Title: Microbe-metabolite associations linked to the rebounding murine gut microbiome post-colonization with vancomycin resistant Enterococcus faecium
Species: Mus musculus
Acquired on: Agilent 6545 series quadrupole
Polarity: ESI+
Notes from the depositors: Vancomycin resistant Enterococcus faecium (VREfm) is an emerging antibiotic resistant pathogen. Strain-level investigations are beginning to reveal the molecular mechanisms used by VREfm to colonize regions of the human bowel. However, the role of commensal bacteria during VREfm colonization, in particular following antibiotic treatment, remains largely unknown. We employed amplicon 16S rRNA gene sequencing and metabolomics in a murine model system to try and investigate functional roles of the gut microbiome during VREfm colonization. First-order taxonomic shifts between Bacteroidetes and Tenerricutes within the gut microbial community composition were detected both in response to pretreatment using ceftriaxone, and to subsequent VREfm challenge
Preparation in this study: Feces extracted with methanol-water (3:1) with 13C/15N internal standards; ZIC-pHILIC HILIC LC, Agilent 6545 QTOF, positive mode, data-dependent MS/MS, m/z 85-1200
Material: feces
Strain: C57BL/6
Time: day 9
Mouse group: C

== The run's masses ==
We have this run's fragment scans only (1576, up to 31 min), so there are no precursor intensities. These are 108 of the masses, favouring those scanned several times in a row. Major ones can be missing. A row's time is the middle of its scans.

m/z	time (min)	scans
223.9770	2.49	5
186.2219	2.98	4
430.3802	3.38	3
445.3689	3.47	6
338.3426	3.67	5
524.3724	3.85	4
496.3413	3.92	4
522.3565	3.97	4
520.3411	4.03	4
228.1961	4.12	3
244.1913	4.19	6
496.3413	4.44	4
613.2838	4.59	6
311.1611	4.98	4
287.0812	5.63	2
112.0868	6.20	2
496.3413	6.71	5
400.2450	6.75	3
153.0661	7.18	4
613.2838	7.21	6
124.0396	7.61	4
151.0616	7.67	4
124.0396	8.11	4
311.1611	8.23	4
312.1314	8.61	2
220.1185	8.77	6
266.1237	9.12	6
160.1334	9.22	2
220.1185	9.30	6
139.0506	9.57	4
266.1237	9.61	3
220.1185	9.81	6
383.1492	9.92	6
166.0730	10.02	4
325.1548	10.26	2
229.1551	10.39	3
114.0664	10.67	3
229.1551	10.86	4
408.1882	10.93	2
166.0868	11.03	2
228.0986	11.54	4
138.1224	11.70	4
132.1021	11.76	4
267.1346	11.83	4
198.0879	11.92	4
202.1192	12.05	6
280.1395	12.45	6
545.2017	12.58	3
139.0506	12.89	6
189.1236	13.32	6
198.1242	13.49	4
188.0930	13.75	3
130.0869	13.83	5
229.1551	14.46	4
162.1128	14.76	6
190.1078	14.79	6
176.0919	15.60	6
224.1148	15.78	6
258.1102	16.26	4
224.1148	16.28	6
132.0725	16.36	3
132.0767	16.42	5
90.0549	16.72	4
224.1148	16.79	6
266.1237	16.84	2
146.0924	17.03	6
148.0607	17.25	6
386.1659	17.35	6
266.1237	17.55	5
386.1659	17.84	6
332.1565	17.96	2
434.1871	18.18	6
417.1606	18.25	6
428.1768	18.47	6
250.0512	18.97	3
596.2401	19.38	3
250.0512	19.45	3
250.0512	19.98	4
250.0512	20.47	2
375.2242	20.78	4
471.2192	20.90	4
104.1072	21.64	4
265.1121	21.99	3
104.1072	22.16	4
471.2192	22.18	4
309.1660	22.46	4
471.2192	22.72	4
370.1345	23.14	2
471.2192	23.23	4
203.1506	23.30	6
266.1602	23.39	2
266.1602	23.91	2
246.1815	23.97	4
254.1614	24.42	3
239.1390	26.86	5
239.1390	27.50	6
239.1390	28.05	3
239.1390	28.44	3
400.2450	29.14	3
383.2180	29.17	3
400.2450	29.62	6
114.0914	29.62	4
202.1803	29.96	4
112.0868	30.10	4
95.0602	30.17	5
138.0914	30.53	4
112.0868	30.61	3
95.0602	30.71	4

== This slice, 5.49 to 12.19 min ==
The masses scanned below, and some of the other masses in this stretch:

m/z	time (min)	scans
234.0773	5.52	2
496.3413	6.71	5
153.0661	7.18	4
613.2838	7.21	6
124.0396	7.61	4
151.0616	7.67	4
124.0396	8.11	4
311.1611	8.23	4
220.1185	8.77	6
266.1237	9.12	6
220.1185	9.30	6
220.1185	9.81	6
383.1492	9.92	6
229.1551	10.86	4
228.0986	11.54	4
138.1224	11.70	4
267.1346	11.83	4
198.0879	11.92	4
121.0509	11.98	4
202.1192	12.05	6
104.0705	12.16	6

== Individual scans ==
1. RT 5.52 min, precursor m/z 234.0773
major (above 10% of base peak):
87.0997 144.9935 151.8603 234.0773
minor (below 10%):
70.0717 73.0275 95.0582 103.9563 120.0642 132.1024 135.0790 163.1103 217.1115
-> C7H17NNaO4S+; most likely C7H17NO4S as [M+Na]+. No structure assigned. Estimated probability 0.91. Class: Organic sulfonic acids and derivatives. This scan alone may not settle the call.
Ranked candidates for C7H17NO4S [M+Na]+:
  C[N+](C)(CCO)CCCS(=O)(=O)[O-]: 46%
  other: 54%
Peak formulas, by exact mass:
  m/z 234.0773 C7H17NNaO4S+ (precursor)
  m/z 144.9935 C3H6NaO3S+ loss of C4H11NO
  m/z 132.1024 C6H14NO2+
  m/z 73.0275 C3H5O2+

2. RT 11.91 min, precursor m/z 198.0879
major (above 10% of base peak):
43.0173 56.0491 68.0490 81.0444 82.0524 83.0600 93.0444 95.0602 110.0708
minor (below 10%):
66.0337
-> [M+H]+ of N-Acetylhistidine (C8H11N3O3); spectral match. CC(=O)NC(Cc1c[nH]cn1)C(=O)O. Belongs to Organic acids and derivatives > Carboxylic acids and derivatives.
Peak formulas, by exact mass:
  m/z 110.0708 C5H8N3+ histidine immonium
  m/z 95.0602 C5H7N2+
  m/z 93.0444 C5H5N2+
  m/z 83.0600 C4H7N2+ (piece *Cc1c[nH]cn1)
  m/z 81.0444 C4H5N2+ (piece *Cc1c[nH]cn1)
  m/z 68.0490 C4H6N+
  m/z 56.0491 C3H6N+
  m/z 43.0173 C2H3O+

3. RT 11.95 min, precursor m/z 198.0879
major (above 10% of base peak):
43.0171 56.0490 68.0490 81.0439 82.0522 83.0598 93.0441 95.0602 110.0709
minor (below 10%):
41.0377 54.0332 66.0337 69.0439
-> [M+H]+, C8H11N3O3, CC(=O)NC(Cc1c[nH]cn1)C(=O)O, N-Acetylhistidine [level 2]. Class: Carboxylic acids and derivatives.
Peak formulas, by exact mass:
  m/z 110.0709 C5H8N3+ histidine immonium
  m/z 95.0602 C5H7N2+
  m/z 93.0441 C5H5N2+
  m/z 83.0598 C4H7N2+ (piece *Cc1c[nH]cn1)
  m/z 81.0439 C4H5N2+ (piece *Cc1c[nH]cn1)
  m/z 68.0490 C4H6N+
  m/z 56.0490 C3H6N+
  m/z 43.0171 C2H3O+

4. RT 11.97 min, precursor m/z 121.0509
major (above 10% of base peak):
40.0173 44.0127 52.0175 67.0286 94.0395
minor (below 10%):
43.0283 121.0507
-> [M+H]+, C5H4N4, c12ncncc1nc[nH]2, Purine [level 2]. Class: Organoheterocyclic compounds > Imidazopyrimidines.
Peak formulas, by exact mass:
  m/z 121.0507 C5H5N4+ (precursor)
  m/z 94.0395 C4H4N3+ loss of HCN
  m/z 67.0286 C3H3N2+ loss of C2H2N2
  m/z 52.0175 C3H2N+ loss of C2H3N3
  m/z 40.0173 C2H2N+ loss of C3H3N3

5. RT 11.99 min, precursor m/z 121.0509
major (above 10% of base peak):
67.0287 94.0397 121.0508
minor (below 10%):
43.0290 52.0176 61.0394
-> [M+H]+, C5H4N4, c1ncc2nc[nH]c2n1, Purine [level 2] Isomers are not excluded. (Imidazopyrimidines).
Peak formulas, by exact mass:
  m/z 121.0508 C5H5N4+ (precursor)
  m/z 94.0397 C4H4N3+ loss of HCN
  m/z 67.0287 C3H3N2+ loss of C2H2N2
  m/z 52.0176 C3H2N+ loss of C2H3N3

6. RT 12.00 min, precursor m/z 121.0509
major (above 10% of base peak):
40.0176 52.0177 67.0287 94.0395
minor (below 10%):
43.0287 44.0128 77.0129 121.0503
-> [M+H]+ of Purine (C5H4N4); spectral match. c1ncc2nc[nH]c2n1. Belongs to Organoheterocyclic compounds > Imidazopyrimidines.
Peak formulas, by exact mass:
  m/z 121.0503 C5H5N4+ (precursor)
  m/z 94.0395 C4H4N3+ loss of HCN
  m/z 67.0287 C3H3N2+ loss of C2H2N2
  m/z 52.0177 C3H2N+ loss of C2H3N3
  m/z 40.0176 C2H2N+ loss of C3H3N3

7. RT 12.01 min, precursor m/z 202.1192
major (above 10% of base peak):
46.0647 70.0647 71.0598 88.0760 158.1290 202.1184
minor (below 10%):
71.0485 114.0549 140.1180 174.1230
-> Level 3: C8H15N3O3 | [M+H]+ | 2-Oxo-5-(3,3-dimethylguanidine-1-yl)pentanoic acid or isomer | CN(C)C(=N)NCCCC(=O)C(=O)O.
Peak formulas, by exact mass:
  m/z 202.1184 C8H16N3O3+ (precursor)
  m/z 174.1230 C7H16N3O2+ loss of CO
  m/z 158.1290 C7H16N3O+ loss of CO2
  m/z 140.1180 C7H14N3+ loss of CH2O3
  m/z 114.0549 C5H8NO2+ loss of C3H8N2O
  m/z 71.0598 C3H7N2+
  m/z 70.0647 C4H8N+

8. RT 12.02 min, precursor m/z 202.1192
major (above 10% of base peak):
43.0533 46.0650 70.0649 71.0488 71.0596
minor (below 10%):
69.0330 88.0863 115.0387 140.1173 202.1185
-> C8H16N3O3+; most likely C8H15N3O3 as [M+H]+. No structure assigned. Estimated probability 0.96. Class: Carboxylic acids and derivatives.
Ranked candidates for C8H15N3O3 [M+H]+:
  2-Oxo-5-(3,3-dimethylguanidine-1-yl)pentanoic acid, CN(C)C(N)=NCCCC(=O)C(=O)O: 34%
  5-(3,3'-dimethylguanidino)-2-oxopentanoate, CN=C(NC)NCCCC(=O)C(=O)O: 26%
  CN(C)NC=NCCCC(=O)C(=O)O: 5%
  other: 35%
Peak formulas, by exact mass:
  m/z 202.1185 C8H16N3O3+ (precursor)
  m/z 115.0387 C5H7O3+ loss of C3H9N3
  m/z 88.0863 C3H10N3+
  m/z 71.0596 C3H7N2+
  m/z 71.0488 C4H7O+
  m/z 70.0649 C4H8N+
  m/z 46.0650 C2H8N+
  m/z 43.0533 C3H7+

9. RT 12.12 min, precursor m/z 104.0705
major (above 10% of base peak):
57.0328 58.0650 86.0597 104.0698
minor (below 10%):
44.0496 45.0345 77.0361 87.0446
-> 3-aminoisobutanoic acid, C4H9NO2, [M+H]+, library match (level 2). SMILES CC(CN)C(=O)O. Class: Organic acids and derivatives / Carboxylic acids and derivatives.
Peak formulas, by exact mass:
  m/z 104.0698 C4H10NO2+ (precursor)
  m/z 86.0597 C4H8NO+ loss of H2O
  m/z 57.0328 C3H5O+ loss of CH5NO

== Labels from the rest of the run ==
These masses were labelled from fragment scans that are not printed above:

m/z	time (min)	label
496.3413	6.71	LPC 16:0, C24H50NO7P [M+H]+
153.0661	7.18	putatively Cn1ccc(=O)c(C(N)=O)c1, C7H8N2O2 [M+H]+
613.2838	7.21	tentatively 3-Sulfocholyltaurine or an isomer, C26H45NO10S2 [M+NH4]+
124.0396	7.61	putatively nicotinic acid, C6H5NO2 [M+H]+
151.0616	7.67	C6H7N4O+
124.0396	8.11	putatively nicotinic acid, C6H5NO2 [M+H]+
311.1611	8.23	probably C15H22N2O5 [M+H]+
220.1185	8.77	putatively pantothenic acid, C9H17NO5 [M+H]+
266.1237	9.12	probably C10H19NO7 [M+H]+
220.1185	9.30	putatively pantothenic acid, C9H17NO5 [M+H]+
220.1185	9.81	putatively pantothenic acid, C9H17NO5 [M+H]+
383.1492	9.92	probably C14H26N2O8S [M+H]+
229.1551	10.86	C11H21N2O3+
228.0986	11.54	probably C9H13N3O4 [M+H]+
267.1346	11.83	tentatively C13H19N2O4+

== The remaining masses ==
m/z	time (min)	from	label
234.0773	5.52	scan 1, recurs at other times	probably C7H17NO4S [M+Na]+ (perhaps background, or a peak's tail)
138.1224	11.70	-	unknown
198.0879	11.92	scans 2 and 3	putatively N-Acetylhistidine, C8H11N3O3 [M+H]+
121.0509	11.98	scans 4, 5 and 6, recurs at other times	putatively Purine, C5H4N4 [M+H]+ (perhaps background, or a peak's tail)
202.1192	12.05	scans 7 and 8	tentatively 2-Oxo-5-(3,3-dimethylguanidine-1-yl)pentanoic acid or an isomer, C8H15N3O3 [M+H]+
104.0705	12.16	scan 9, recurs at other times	putatively 3-aminoisobutanoic acid, C4H9NO2 [M+H]+ (perhaps background, or a peak's tail)